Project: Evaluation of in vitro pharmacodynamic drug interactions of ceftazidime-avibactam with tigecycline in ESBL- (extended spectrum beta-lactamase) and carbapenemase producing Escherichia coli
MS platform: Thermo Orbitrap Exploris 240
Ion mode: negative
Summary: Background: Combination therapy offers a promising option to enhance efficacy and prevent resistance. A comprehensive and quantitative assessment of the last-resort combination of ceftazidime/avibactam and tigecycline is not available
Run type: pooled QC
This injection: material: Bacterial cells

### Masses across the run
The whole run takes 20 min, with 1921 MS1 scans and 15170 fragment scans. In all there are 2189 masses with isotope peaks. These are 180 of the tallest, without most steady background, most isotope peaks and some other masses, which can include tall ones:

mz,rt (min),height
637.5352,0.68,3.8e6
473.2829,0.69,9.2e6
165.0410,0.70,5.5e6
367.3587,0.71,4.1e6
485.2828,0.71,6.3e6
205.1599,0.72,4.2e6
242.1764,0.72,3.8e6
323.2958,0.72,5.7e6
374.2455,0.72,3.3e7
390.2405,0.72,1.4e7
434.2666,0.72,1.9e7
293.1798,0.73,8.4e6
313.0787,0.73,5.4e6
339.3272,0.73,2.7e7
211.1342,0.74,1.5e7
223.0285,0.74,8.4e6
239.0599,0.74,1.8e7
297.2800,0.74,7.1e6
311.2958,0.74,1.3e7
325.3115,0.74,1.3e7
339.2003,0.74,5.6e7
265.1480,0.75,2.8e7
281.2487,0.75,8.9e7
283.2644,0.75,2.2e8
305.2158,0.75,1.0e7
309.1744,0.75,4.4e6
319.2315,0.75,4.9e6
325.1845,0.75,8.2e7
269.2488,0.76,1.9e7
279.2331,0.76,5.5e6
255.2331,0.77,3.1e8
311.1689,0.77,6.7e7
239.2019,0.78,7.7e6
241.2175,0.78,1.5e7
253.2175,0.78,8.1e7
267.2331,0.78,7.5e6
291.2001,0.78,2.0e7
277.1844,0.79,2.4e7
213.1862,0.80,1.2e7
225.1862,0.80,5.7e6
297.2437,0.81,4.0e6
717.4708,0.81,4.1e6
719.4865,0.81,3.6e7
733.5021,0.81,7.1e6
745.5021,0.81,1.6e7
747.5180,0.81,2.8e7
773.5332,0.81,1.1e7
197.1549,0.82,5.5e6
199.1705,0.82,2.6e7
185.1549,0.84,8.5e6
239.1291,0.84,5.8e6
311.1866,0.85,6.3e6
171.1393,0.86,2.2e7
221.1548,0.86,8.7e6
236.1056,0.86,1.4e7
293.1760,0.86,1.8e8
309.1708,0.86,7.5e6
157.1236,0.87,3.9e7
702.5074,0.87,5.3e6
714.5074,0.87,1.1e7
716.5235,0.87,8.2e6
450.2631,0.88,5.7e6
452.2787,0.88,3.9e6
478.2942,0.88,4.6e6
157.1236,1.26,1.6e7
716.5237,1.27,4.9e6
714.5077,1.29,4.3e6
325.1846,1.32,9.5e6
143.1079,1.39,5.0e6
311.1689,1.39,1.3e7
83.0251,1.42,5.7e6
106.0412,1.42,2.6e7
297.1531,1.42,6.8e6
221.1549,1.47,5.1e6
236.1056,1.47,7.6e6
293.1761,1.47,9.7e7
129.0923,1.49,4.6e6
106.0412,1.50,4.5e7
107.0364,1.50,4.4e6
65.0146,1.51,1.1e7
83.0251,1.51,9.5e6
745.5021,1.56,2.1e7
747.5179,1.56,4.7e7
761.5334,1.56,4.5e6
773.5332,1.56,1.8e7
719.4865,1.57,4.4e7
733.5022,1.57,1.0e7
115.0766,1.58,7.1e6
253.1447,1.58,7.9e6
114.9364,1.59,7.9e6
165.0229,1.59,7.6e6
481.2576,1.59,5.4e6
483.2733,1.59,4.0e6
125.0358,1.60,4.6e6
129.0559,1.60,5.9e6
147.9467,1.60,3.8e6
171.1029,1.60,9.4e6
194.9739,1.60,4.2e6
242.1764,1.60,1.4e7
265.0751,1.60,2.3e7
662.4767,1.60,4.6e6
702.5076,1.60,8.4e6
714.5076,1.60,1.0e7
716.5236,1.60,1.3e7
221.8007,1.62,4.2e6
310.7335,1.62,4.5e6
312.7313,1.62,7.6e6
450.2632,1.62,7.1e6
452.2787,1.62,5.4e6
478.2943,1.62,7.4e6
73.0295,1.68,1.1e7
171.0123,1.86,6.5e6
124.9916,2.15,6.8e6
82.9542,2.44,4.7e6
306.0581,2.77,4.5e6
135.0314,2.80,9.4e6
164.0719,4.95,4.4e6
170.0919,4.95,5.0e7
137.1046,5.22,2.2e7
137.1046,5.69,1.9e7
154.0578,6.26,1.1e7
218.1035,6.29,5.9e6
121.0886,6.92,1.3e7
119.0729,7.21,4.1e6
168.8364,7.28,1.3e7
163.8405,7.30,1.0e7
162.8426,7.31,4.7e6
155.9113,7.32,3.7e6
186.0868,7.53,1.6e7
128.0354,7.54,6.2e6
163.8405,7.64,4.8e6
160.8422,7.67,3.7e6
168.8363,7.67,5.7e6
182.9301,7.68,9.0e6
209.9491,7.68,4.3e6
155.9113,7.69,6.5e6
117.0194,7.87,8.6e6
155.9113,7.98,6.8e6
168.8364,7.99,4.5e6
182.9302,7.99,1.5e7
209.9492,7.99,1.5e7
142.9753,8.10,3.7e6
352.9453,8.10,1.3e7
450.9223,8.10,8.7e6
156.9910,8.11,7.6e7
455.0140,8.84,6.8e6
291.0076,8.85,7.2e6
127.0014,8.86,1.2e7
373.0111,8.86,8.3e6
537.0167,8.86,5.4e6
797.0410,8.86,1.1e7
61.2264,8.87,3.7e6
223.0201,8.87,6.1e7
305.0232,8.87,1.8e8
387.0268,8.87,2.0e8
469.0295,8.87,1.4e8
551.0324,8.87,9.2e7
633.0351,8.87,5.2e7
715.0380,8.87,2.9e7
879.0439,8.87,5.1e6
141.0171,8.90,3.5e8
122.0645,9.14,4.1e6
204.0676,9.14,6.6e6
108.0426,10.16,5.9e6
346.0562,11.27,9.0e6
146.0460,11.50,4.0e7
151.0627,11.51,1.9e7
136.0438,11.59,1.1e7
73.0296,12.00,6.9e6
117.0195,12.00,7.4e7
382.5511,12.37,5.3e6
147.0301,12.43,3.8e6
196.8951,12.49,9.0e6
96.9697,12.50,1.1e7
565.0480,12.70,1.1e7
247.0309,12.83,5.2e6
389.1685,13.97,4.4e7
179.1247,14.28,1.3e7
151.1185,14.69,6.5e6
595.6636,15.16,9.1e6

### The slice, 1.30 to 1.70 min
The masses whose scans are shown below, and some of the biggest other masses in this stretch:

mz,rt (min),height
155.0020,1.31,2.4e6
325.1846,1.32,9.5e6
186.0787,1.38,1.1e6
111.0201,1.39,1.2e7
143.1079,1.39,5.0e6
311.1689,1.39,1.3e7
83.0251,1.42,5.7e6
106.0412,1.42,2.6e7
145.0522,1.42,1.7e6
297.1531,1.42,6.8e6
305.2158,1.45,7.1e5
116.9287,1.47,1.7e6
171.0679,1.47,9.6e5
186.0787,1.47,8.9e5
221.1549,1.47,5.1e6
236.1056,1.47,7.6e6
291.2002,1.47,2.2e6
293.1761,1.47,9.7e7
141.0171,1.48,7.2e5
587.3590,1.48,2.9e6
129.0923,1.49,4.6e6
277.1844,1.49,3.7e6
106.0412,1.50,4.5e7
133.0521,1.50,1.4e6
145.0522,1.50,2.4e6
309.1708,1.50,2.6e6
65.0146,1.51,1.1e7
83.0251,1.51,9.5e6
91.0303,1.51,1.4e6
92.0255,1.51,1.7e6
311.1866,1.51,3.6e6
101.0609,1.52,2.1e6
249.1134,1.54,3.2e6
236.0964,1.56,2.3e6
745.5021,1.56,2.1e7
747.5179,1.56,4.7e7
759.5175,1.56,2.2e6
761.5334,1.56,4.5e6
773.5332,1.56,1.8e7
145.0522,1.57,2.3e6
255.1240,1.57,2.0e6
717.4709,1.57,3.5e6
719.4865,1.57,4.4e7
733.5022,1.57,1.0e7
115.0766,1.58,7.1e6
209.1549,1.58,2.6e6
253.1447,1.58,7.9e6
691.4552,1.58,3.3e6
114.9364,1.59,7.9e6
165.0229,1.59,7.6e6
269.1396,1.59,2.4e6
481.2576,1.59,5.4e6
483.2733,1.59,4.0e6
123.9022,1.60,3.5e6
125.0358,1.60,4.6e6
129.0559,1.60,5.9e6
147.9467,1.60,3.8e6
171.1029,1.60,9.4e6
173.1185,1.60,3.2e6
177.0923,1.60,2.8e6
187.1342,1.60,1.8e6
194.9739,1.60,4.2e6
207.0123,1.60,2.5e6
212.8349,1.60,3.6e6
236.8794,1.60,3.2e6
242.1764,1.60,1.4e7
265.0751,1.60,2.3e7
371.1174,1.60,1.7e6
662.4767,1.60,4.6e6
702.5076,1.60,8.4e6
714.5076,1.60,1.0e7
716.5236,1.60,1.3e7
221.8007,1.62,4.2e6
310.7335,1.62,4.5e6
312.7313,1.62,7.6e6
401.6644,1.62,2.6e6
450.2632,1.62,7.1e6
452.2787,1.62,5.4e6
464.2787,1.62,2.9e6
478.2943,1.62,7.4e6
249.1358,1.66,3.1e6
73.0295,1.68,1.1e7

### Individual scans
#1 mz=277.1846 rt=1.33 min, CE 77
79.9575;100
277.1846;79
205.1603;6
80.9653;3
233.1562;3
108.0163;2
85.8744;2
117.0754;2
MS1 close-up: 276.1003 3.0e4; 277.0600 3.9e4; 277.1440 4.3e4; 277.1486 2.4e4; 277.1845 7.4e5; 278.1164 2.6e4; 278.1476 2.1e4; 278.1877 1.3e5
Likely formula C14H30O3S ([M-H]-, ion C14H29O3S-). Class: Organic sulfonic acids and derivatives.
Candidates for C14H30O3S [M-H]-, with the chance of each:
46% tetradecane-1-sulfonic acid, CCCCCCCCCCCCCCS(=O)(=O)O
3% tetradecane-6-sulfonic acid, CCCCCCCCC(CCCCC)S(=O)(=O)O
3% tetradecane-5-sulfonic acid, CCCCCCCCCC(CCCC)S(=O)(=O)O
48% none of these
Assigned peaks:
m/z 205.1603 C14H21O-
m/z 277.1846 C14H29O3S- precursor

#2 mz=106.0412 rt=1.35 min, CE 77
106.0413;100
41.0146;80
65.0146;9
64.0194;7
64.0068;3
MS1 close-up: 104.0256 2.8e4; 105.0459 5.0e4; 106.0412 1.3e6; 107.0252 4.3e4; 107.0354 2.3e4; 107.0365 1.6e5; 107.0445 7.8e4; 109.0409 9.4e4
Likely formula C5H5N3 ([M-H]-, ion C5H4N3-).
Candidates for C5H5N3 [M-H]-, with the chance of each:
11% 5-ethynyl-1H-imidazol-2-amine, C#Cc1cnc(N)[nH]1
4% CC(CC#N)=NC#N (in silico)
85% none of these
Assigned peaks:
m/z 64.0194 C4H2N- loss of CH2N2
m/z 65.0146 C3HN2- loss of C2H3N
m/z 106.0413 C5H4N3- precursor

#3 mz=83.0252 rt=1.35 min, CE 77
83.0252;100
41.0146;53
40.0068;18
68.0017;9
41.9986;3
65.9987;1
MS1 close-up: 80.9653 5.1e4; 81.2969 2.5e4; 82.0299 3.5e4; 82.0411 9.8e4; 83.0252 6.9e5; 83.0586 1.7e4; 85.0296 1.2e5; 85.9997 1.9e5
Likely formula C3H4N2O ([M-H]-, ion C3H3N2O-).
Candidates for C3H4N2O [M-H]-, with the chance of each:
43% N-cyanoacetamide, CC(=O)NC#N
57% none of these
Assigned peaks:
m/z 41.9986 CNO- loss of C2H3N
m/z 68.0017 C2N2O-•
m/z 83.0252 C3H3N2O- precursor

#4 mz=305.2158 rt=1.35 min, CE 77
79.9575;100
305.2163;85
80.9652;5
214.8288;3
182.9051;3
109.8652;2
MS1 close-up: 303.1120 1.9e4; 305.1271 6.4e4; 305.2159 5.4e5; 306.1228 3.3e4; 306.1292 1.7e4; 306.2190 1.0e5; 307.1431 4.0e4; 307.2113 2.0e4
Likely formula C16H34O3S ([M-H]-, ion C16H33O3S-).
Candidates for C16H34O3S [M-H]-, with the chance of each:
49% 1-Hexadecanesulfonic acid, CCCCCCCCCCCCCCCCS(=O)(=O)O
6% 2-methylpentadecane-3-sulfonic acid, CCCCCCCCCCCCC(C(C)C)S(=O)(=O)O
4% hexadecane-2-sulfonic acid, CCCCCCCCCCCCCCC(C)S(=O)(=O)O
41% none of these
Assigned peaks:
m/z 80.9652 HO3S-
m/z 305.2163 C16H33O3S- precursor

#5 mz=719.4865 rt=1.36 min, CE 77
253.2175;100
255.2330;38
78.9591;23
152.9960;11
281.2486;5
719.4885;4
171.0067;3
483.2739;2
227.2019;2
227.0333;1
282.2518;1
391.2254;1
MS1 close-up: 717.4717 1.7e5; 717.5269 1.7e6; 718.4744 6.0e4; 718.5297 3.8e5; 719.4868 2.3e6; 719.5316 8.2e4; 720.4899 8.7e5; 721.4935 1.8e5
PG 16:0_16:1, C38H73O10P, [M-H]-; phosphatidylglycerol (or its isomer BMP) by its class-specific fragments.
Assigned peaks:
m/z 78.9591 O3P-
m/z 152.9960 C3H6O5P-
m/z 253.2175 C16H29O2-
m/z 255.2330 C16H31O2-
m/z 281.2486 C18H33O2-
m/z 719.4885 C38H72O10P- precursor

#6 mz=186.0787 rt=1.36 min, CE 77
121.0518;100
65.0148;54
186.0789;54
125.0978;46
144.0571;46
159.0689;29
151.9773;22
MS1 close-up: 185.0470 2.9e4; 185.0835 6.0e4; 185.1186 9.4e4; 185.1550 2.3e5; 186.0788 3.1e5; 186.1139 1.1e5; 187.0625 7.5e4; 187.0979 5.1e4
Likely formula C9H9N5 ([M-H]-, ion C9H8N5-).
Assigned peaks:
m/z 65.0148 C3HN2- loss of C6H7N3
m/z 121.0518 C5H5N4- loss of C4H3N
m/z 144.0571 C8H6N3- loss of CH2N2
m/z 186.0789 C9H8N5- precursor

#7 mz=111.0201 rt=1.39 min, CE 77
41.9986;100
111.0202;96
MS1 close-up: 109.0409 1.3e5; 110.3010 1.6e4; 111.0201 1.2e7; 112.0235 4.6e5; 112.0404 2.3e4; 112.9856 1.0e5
Composition C4H3N2O2-; not identified further. A better scan would help confirm this.
Assigned peaks:
m/z 41.9986 CNO- loss of C3H3NO
m/z 111.0202 C4H3N2O2- precursor

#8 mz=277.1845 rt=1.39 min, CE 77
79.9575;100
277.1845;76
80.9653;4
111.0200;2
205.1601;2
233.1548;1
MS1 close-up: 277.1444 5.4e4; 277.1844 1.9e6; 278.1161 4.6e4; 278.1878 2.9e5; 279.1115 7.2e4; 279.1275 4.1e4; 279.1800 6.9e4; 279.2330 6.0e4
Likely formula C14H30O3S ([M-H]-, ion C14H29O3S-).
Candidates for C14H30O3S [M-H]-, with the chance of each:
46% tetradecane-1-sulfonic acid, CCCCCCCCCCCCCCS(=O)(=O)O
3% tetradecane-6-sulfonic acid, CCCCCCCCC(CCCCC)S(=O)(=O)O
3% tetradecane-5-sulfonic acid, CCCCCCCCCC(CCCC)S(=O)(=O)O
48% none of these
Assigned peaks:
m/z 80.9653 HO3S- loss of C14H28
m/z 277.1845 C14H29O3S- precursor

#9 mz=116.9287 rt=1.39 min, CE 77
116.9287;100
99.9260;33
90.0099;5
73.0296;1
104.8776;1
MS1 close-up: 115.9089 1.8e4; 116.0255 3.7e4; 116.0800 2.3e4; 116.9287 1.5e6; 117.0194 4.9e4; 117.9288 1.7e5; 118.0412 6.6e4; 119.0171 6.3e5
Reads as inorganic or metal-containing ion.

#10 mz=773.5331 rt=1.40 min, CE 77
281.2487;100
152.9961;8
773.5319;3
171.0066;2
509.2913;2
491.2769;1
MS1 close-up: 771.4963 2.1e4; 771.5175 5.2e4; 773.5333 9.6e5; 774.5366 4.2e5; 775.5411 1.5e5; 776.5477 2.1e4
PG 18:1_18:1, C42H79O10P, [M-H]-; phosphatidylglycerol (or its isomer BMP) by its class-specific fragments.
Assigned peaks:
m/z 152.9961 C3H6O5P-
m/z 281.2487 C18H33O2-
m/z 773.5319 C42H78O10P- precursor

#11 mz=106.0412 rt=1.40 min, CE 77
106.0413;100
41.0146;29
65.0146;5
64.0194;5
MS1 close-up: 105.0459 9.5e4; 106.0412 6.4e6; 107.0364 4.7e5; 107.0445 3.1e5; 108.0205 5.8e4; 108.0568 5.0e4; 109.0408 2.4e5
Likely formula C5H5N3 ([M-H]-, ion C5H4N3-).
Candidates for C5H5N3 [M-H]-, with the chance of each:
11% 5-ethynyl-1H-imidazol-2-amine, C#Cc1cnc(N)[nH]1
4% CC(CC#N)=NC#N (in silico)
85% none of these
Assigned peaks:
m/z 64.0194 C4H2N- loss of CH2N2
m/z 65.0146 C3HN2- loss of C2H3N
m/z 106.0413 C5H4N3- precursor

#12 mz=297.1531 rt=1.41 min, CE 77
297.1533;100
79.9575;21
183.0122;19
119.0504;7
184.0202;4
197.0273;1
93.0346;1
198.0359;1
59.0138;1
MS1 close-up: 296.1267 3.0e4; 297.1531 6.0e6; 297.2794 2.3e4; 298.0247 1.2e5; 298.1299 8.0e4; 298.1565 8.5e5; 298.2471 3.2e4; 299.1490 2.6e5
Tentatively 4-decan-3-ylbenzenesulfonic acid, CCCCCCCC(CC)c1ccc(S(=O)(=O)O)cc1 or a related isomer (C16H26O3S, [M-H]-).
Candidates for C16H26O3S [M-H]-, with the chance of each:
26% 4-decan-3-ylbenzenesulfonic acid, CCCCCCCC(CC)c1ccc(S(=O)(=O)O)cc1
13% 4-decan-5-ylbenzenesulfonic acid, CCCCCC(CCCC)c1ccc(S(=O)(=O)O)cc1
10% C10-LAS, CCCCCCC(CCC)c1ccc(S(=O)(=O)O)cc1
9% 4-decan-2-ylbenzenesulfonic acid, CCCCCCCCC(C)c1ccc(S(=O)(=O)O)cc1
42% none of these
Assigned peaks:
m/z 93.0346 C6H5O-
m/z 119.0504 C8H7O- loss of C8H18O2S
m/z 183.0122 C8H7O3S- loss of C8H18
m/z 184.0202 C8H8O3S-•
m/z 197.0273 C9H9O3S- loss of C7H16
m/z 297.1533 C16H25O3S- precursor

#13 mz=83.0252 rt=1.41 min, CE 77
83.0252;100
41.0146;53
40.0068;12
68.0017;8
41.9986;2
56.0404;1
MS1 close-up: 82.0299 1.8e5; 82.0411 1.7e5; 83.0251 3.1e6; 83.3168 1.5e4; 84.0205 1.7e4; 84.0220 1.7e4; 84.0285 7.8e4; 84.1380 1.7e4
Likely formula C3H4N2O ([M-H]-, ion C3H3N2O-).
Candidates for C3H4N2O [M-H]-, with the chance of each:
43% N-cyanoacetamide, CC(=O)NC#N
57% none of these
Assigned peaks:
m/z 41.9986 CNO- loss of C2H3N
m/z 68.0017 C2N2O-•
m/z 83.0252 C3H3N2O- precursor

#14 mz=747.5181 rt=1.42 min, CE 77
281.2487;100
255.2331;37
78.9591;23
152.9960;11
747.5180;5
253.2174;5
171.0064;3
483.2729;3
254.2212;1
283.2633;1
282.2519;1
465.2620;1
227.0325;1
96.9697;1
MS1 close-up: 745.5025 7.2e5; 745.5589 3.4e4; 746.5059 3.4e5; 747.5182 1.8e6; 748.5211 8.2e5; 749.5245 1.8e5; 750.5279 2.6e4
Lipid: PG 16:0_18:1 (C40H77O10P, [M-H]-).
Assigned peaks:
m/z 78.9591 O3P-
m/z 152.9960 C3H6O5P-
m/z 253.2174 C16H29O2-
m/z 255.2331 C16H31O2-
m/z 281.2487 C18H33O2-
m/z 747.5180 C40H76O10P- precursor

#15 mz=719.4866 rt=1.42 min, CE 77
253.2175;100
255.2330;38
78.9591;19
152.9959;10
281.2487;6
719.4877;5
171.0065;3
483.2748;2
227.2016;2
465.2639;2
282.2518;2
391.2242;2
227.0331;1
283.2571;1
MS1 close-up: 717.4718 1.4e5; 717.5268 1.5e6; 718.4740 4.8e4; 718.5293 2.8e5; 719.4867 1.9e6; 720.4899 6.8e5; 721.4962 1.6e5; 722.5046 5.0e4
Lipid: PG 16:0_16:1 (C38H73O10P, [M-H]-).
Assigned peaks:
m/z 78.9591 O3P-
m/z 152.9959 C3H6O5P-
m/z 253.2175 C16H29O2-
m/z 255.2330 C16H31O2-
m/z 281.2487 C18H33O2-
m/z 719.4877 C38H72O10P- precursor

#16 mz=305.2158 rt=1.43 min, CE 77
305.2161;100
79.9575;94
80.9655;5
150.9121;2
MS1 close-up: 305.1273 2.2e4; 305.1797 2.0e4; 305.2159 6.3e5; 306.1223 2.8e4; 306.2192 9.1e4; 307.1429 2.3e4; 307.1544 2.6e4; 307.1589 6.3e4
Likely formula C16H34O3S ([M-H]-, ion C16H33O3S-).
Candidates for C16H34O3S [M-H]-, with the chance of each:
47% 1-Hexadecanesulfonic acid, CCCCCCCCCCCCCCCCS(=O)(=O)O
5% 2-methylpentadecane-3-sulfonic acid, CCCCCCCCCCCCC(C(C)C)S(=O)(=O)O
3% 2-ethyltetradecane-1-sulfonic acid, CCCCCCCCCCCCC(CC)CS(=O)(=O)O
45% none of these
Assigned peaks:
m/z 80.9655 HO3S-
m/z 305.2161 C16H33O3S- precursor

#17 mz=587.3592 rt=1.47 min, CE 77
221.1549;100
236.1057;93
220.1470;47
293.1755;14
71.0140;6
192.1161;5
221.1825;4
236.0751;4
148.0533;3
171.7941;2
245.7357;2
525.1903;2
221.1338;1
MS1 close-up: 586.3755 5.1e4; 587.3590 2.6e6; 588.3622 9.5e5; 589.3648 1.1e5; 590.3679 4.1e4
Best ion formula, uncertain: C34H51O8-.
Assigned peaks:
m/z 71.0140 C3H3O2-
m/z 220.1470 C14H20O2-•
m/z 221.1549 C14H21O2-
m/z 236.1057 C13H16O4-•
m/z 293.1755 C17H25O4-

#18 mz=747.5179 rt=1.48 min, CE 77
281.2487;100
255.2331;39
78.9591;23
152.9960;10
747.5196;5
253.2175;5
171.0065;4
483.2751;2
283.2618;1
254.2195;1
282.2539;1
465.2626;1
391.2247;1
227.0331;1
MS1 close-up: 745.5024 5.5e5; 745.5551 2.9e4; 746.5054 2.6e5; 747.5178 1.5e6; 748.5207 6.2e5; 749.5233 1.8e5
The fragments point to phosphatidylglycerol (or its isomer BMP): PG 16:0_18:1, C40H77O10P, [M-H]-. Chain lengths come from the fragments; sn-positions and double-bond positions are open.
Assigned peaks:
m/z 78.9591 O3P-
m/z 152.9960 C3H6O5P-
m/z 253.2175 C16H29O2-
m/z 255.2331 C16H31O2-
m/z 281.2487 C18H33O2-
m/z 747.5196 C40H76O10P- precursor

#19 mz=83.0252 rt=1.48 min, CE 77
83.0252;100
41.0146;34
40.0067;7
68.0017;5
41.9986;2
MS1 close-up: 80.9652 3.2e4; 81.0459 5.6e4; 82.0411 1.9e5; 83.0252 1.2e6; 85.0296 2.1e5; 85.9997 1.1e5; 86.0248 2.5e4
Likely formula C3H4N2O ([M-H]-, ion C3H3N2O-).
Candidates for C3H4N2O [M-H]-, with the chance of each:
43% N-cyanoacetamide, CC(=O)NC#N
57% none of these
Assigned peaks:
m/z 41.9986 CNO- loss of C2H3N
m/z 68.0017 C2N2O-•
m/z 83.0252 C3H3N2O- precursor

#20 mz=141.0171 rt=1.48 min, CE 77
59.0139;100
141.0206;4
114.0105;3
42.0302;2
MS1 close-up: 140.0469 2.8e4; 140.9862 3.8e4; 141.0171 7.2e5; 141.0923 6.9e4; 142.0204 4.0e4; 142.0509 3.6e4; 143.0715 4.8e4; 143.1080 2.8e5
Composition C4H6NaO4-; not identified further. Another ion of the same compound would help confirm this.
Assigned peaks:
m/z 59.0139 C2H3O2- loss of C2H3NaO2

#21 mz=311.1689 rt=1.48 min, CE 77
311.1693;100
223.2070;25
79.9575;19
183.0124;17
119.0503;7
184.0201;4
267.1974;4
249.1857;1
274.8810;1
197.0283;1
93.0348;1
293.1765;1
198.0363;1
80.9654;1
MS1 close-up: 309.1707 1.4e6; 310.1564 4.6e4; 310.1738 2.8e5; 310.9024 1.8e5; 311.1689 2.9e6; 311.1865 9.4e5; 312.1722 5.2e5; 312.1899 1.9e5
Likely formula C17H28O3S ([M-H]-, ion C17H27O3S-).
Candidates for C17H28O3S [M-H]-, with the chance of each:
8% 4-undecan-3-ylbenzenesulfonic acid, CCCCCCCCC(CC)c1ccc(S(=O)(=O)O)cc1
8% 4-undecan-2-ylbenzenesulfonic acid, CCCCCCCCCC(C)c1ccc(S(=O)(=O)O)cc1
84% none of these
Assigned peaks:
m/z 119.0503 C8H7O- loss of C9H20O2S
m/z 183.0124 C8H7O3S- loss of C9H20
m/z 184.0201 C8H8O3S-•
m/z 197.0283 C9H9O3S- loss of C8H18
m/z 223.2070 C15H27O- loss of C2O2S
m/z 249.1857 C16H25O2- loss of CH2OS
m/z 267.1974 C16H27O3- loss of CS
m/z 311.1693 C17H27O3S- precursor

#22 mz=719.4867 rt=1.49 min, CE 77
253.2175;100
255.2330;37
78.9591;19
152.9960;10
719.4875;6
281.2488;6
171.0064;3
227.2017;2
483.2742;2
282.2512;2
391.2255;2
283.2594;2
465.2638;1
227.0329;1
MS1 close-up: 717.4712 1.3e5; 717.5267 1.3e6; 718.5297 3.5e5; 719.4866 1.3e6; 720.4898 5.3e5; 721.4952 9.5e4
Level 3: PG 16:0_16:1 | C38H73O10P | [M-H]-.
Assigned peaks:
m/z 78.9591 O3P-
m/z 152.9960 C3H6O5P-
m/z 253.2175 C16H29O2-
m/z 255.2330 C16H31O2-
m/z 281.2488 C18H33O2-
m/z 719.4875 C38H72O10P- precursor

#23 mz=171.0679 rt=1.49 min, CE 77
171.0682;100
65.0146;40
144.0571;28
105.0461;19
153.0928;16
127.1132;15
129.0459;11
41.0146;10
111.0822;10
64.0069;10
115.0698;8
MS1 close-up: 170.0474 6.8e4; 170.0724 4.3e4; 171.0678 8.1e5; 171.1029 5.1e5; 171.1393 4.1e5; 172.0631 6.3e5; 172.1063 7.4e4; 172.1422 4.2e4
Likely formula C9H8N4 ([M-H]-, ion C9H7N4-).
Candidates for C9H8N4 [M-H]-, with the chance of each:
28% 2-amino-4,6-dimethylpyridine-3,5-dicarbonitrile, Cc1nc(N)c(C#N)c(C)c1C#N
3% 3,3-bis(cyanomethyl)pentanedinitrile, N#CCC(CC#N)(CC#N)CC#N
69% none of these
Assigned peaks:
m/z 64.0069 C3N2-•
m/z 65.0146 C3HN2- loss of C6H6N2
m/z 105.0461 C6H5N2- loss of C3H2N2
m/z 129.0459 C8H5N2- loss of CH2N2
m/z 144.0571 C8H6N3- loss of HCN
m/z 171.0682 C9H7N4- precursor

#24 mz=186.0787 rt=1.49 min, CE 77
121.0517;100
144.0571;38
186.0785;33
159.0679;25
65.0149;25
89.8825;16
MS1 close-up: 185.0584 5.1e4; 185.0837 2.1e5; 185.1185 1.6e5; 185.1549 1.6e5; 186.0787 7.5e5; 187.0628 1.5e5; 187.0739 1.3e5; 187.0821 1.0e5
Likely formula C9H9N5 ([M-H]-, ion C9H8N5-).
Assigned peaks:
m/z 65.0149 C3HN2- loss of C6H7N3
m/z 121.0517 C5H5N4- loss of C4H3N
m/z 144.0571 C8H6N3- loss of CH2N2
m/z 159.0679 C8H7N4- loss of HCN
m/z 186.0785 C9H8N5- precursor

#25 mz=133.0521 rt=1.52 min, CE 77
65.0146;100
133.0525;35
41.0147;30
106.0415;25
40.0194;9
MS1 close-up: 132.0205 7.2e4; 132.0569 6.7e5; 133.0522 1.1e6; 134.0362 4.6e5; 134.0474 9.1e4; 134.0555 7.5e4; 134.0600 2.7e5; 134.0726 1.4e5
Composition C6H5N4-; not identified further.
Assigned peaks:
m/z 40.0194 C2H2N- loss of C4H3N3
m/z 65.0146 C3HN2- loss of C3H4N2
m/z 106.0415 C5H4N3- loss of HCN
m/z 133.0525 C6H5N4- precursor

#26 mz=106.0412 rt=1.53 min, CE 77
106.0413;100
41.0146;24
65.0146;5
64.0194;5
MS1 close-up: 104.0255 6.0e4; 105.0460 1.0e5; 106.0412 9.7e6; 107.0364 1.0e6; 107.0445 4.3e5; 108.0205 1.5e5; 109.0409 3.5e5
Likely formula C5H5N3 ([M-H]-, ion C5H4N3-).
Candidates for C5H5N3 [M-H]-, with the chance of each:
11% 5-ethynyl-1H-imidazol-2-amine, C#Cc1cnc(N)[nH]1
4% CC(CC#N)=NC#N (in silico)
85% none of these
Assigned peaks:
m/z 64.0194 C4H2N- loss of CH2N2
m/z 65.0146 C3HN2- loss of C2H3N
m/z 106.0413 C5H4N3- precursor

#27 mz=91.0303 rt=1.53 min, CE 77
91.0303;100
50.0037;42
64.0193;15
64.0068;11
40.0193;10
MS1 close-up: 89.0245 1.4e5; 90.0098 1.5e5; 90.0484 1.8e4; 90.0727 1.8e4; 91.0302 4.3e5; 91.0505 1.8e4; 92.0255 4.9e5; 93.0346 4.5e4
Composition C5H3N2-; not identified further.
Assigned peaks:
m/z 50.0037 C3N- loss of C2H3N
m/z 64.0068 C3N2-•
m/z 64.0193 C4H2N- loss of HCN
m/z 91.0303 C5H3N2- precursor

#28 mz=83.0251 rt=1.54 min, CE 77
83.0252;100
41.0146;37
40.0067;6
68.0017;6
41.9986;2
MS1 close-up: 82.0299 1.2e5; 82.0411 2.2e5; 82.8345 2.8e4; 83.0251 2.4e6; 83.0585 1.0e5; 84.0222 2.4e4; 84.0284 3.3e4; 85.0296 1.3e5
Likely formula C3H4N2O ([M-H]-, ion C3H3N2O-).
Candidates for C3H4N2O [M-H]-, with the chance of each:
43% N-cyanoacetamide, CC(=O)NC#N
57% none of these
Assigned peaks:
m/z 41.9986 CNO- loss of C2H3N
m/z 68.0017 C2N2O-•
m/z 83.0252 C3H3N2O- precursor

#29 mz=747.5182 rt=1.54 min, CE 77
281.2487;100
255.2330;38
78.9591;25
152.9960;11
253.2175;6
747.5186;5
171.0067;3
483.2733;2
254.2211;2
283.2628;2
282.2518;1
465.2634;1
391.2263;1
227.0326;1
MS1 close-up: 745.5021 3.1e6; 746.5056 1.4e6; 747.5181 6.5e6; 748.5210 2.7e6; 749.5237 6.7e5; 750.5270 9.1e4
The fragments point to phosphatidylglycerol (or its isomer BMP): PG 16:0_18:1, C40H77O10P, [M-H]-.
Assigned peaks:
m/z 78.9591 O3P-
m/z 152.9960 C3H6O5P-
m/z 253.2175 C16H29O2-
m/z 255.2330 C16H31O2-
m/z 281.2487 C18H33O2-
m/z 747.5186 C40H76O10P- precursor

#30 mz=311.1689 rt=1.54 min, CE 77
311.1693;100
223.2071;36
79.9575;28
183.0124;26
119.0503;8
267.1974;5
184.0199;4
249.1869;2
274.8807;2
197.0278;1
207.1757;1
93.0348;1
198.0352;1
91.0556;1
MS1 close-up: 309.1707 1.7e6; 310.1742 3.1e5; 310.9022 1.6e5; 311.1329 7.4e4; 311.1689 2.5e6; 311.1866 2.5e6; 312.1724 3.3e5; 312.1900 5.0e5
Likely formula C17H28O3S ([M-H]-, ion C17H27O3S-).
Candidates for C17H28O3S [M-H]-, with the chance of each:
8% 4-undecan-3-ylbenzenesulfonic acid, CCCCCCCCC(CC)c1ccc(S(=O)(=O)O)cc1
8% 4-undecan-2-ylbenzenesulfonic acid, CCCCCCCCCC(C)c1ccc(S(=O)(=O)O)cc1
84% none of these
Assigned peaks:
m/z 119.0503 C8H7O- loss of C9H20O2S
m/z 183.0124 C8H7O3S- loss of C9H20
m/z 184.0199 C8H8O3S-•
m/z 223.2071 C15H27O- loss of C2O2S
m/z 249.1869 C16H25O2- loss of CH2OS
m/z 267.1974 C16H27O3- loss of CS
m/z 311.1693 C17H27O3S- precursor

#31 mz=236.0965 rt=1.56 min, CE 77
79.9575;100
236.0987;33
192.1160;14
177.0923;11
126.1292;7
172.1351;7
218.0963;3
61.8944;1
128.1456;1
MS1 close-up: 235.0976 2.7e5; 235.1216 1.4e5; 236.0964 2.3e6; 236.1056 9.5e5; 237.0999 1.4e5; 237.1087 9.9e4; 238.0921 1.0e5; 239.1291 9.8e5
Likely formula C9H19NO4S ([M-H]-, ion C9H18NO4S-).
Candidates for C9H19NO4S [M-H]-, with the chance of each:
11% (dibutylamino)-oxomethanesulfonic acid, CCCCN(CCCC)C(=O)S(=O)(=O)O
89% none of these
Assigned peaks:
m/z 126.1292 C8H16N- loss of CH2O4S
m/z 172.1351 C9H18NO2- loss of O2S
m/z 236.0987 C9H18NO4S- precursor

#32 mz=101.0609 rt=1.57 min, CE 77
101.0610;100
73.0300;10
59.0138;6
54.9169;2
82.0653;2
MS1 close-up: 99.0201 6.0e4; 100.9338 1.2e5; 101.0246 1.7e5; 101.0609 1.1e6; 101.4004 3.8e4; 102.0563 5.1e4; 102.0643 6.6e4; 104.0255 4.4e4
Likely formula C5H10O2 ([M-H]-, ion C5H9O2-).
Candidates for C5H10O2 [M-H]-, with the chance of each:
17% Ethyl propionate, CCOC(=O)CC
12% 2-methylbutanoate, CCC(C)C(=O)O
10% Pivalic acid, CC(C)(C)C(=O)O
7% isovalerate, CC(C)CC(=O)O
54% none of these
Assigned peaks:
m/z 59.0138 C2H3O2- loss of C3H6
m/z 73.0300 C3H5O2- loss of C2H4
m/z 101.0610 C5H9O2- precursor

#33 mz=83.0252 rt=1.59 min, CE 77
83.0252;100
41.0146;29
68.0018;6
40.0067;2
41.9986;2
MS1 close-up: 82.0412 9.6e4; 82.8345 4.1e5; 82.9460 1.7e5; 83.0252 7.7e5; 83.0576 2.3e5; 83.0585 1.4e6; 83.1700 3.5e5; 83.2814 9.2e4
Likely formula C3H4N2O ([M-H]-, ion C3H3N2O-).
Candidates for C3H4N2O [M-H]-, with the chance of each:
43% N-cyanoacetamide, CC(=O)NC#N
57% none of these
Assigned peaks:
m/z 41.9986 CNO- loss of C2H3N
m/z 68.0018 C2N2O-•
m/z 83.0252 C3H3N2O- precursor

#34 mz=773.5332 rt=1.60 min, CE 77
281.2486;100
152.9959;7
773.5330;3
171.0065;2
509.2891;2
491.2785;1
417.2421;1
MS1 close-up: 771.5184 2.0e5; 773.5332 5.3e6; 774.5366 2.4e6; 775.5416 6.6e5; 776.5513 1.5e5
[M-H]- of PG 18:1_18:1, C42H79O10P (rule-based lipid annotation). Double-bond positions are not determined.
Assigned peaks:
m/z 152.9959 C3H6O5P-
m/z 281.2486 C18H33O2-
m/z 773.5330 C42H78O10P- precursor

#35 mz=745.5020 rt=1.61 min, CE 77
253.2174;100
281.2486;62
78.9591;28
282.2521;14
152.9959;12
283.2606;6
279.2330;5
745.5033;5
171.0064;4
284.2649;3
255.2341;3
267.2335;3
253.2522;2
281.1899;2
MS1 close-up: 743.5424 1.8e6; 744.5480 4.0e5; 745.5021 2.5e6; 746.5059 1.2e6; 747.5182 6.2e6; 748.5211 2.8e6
PG 16:1_18:1, C40H75O10P, [M-H]-; phosphatidylglycerol (or its isomer BMP) by its class-specific fragments.
Assigned peaks:
m/z 78.9591 O3P-
m/z 152.9959 C3H6O5P-
m/z 171.0064 C3H8O6P-
m/z 253.2174 C16H29O2-
m/z 279.2330 C18H31O2-
m/z 281.2486 C18H33O2-
m/z 745.5033 C40H74O10P- precursor

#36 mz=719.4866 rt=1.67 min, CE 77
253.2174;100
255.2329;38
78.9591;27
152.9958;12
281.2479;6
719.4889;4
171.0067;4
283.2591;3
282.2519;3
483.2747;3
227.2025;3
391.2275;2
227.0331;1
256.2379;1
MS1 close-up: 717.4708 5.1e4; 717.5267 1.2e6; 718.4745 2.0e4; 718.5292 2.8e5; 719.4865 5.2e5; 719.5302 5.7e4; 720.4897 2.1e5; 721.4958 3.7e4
phosphatidylglycerol (or its isomer BMP); PG 16:0_16:1; C38H73O10P; [M-H]-. Chain lengths come from the fragments; sn-positions and double-bond positions are open.
Assigned peaks:
m/z 78.9591 O3P-
m/z 152.9958 C3H6O5P-
m/z 253.2174 C16H29O2-
m/z 255.2329 C16H31O2-
m/z 281.2479 C18H33O2-
m/z 719.4889 C38H72O10P- precursor

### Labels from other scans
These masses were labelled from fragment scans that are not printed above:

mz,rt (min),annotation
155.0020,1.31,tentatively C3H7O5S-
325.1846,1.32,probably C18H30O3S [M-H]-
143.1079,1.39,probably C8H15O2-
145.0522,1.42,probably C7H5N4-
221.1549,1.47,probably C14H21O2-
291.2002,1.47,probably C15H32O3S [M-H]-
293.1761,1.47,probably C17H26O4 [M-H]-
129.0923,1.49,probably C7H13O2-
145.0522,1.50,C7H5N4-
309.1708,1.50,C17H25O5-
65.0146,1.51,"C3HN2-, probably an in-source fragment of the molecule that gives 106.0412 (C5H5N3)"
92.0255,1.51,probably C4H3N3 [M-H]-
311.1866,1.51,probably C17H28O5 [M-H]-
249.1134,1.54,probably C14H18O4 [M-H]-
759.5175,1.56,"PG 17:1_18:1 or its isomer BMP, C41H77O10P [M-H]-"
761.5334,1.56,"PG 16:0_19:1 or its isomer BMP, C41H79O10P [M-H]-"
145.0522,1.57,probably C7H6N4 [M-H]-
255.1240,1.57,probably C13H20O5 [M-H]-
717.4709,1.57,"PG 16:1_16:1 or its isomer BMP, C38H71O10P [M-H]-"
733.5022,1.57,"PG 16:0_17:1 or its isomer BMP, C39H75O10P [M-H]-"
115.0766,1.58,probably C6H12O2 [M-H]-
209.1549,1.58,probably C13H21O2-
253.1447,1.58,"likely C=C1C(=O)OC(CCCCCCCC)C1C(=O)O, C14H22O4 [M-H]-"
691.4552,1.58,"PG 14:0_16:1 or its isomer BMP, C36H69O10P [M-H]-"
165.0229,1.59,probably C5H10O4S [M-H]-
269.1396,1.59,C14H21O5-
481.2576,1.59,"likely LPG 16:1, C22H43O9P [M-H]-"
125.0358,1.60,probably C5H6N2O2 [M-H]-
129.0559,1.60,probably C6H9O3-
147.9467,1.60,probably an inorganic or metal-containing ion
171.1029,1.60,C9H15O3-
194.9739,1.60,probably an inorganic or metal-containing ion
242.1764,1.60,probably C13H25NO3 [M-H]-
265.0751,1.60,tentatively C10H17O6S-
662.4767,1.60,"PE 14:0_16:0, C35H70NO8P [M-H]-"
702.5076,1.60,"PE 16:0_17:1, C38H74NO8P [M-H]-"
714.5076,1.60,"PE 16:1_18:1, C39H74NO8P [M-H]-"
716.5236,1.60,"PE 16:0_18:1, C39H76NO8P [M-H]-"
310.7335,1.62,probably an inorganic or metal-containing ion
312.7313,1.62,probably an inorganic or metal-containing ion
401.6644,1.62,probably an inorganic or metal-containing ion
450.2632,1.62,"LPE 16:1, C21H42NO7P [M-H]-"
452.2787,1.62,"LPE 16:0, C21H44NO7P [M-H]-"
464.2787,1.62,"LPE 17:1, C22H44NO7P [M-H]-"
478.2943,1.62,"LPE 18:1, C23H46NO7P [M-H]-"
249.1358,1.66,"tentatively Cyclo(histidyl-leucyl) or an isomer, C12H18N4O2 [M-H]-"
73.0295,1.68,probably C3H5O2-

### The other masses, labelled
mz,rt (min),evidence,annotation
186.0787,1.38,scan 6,probably C9H9N5 [M-H]-
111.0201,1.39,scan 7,probably C4H3N2O2-
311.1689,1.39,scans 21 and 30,probably C17H28O3S [M-H]-
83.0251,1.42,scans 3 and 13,probably C3H4N2O [M-H]-
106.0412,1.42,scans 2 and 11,probably C5H5N3 [M-H]-
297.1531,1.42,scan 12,"tentatively 4-decan-3-ylbenzenesulfonic acid or an isomer, C16H26O3S [M-H]-, usually a lab contaminant"
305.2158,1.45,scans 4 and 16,probably C16H34O3S [M-H]-
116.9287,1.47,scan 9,probably an inorganic or metal-containing ion
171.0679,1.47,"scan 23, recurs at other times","probably C9H8N4 [M-H]- (perhaps background, or a peak's tail)"
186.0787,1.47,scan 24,probably C9H9N5 [M-H]-
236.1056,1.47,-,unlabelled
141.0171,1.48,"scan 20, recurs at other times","probably C4H6NaO4- (perhaps background, or a peak's tail)"
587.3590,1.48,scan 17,tentatively C34H51O8-
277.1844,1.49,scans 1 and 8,probably C14H30O3S [M-H]-
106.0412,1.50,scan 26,probably C5H5N3 [M-H]-
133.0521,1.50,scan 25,C6H5N4-
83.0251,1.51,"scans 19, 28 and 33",probably C3H4N2O [M-H]-
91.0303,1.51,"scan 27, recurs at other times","C5H3N2- (perhaps background, or a peak's tail)"
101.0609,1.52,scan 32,probably C5H10O2 [M-H]-
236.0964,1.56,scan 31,probably C9H19NO4S [M-H]-
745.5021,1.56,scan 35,"PG 16:1_18:1 or its isomer BMP, C40H75O10P [M-H]-"
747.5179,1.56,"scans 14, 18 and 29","PG 16:0_18:1 or its isomer BMP, C40H77O10P [M-H]-"
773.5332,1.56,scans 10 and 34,"PG 18:1_18:1 or its isomer BMP, C42H79O10P [M-H]-"
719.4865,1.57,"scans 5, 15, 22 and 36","PG 16:0_16:1 or its isomer BMP, C38H73O10P [M-H]-"
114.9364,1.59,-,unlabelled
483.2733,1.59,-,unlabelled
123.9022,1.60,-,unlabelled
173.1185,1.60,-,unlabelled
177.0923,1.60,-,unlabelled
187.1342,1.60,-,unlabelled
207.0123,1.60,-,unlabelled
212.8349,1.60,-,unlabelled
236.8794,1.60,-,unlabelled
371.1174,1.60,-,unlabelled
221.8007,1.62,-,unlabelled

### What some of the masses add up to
- At 1.50 min, 2 masses probably come from one molecule, C5H5N3: 106.0412 [M-H]- and 65.0146 fragment.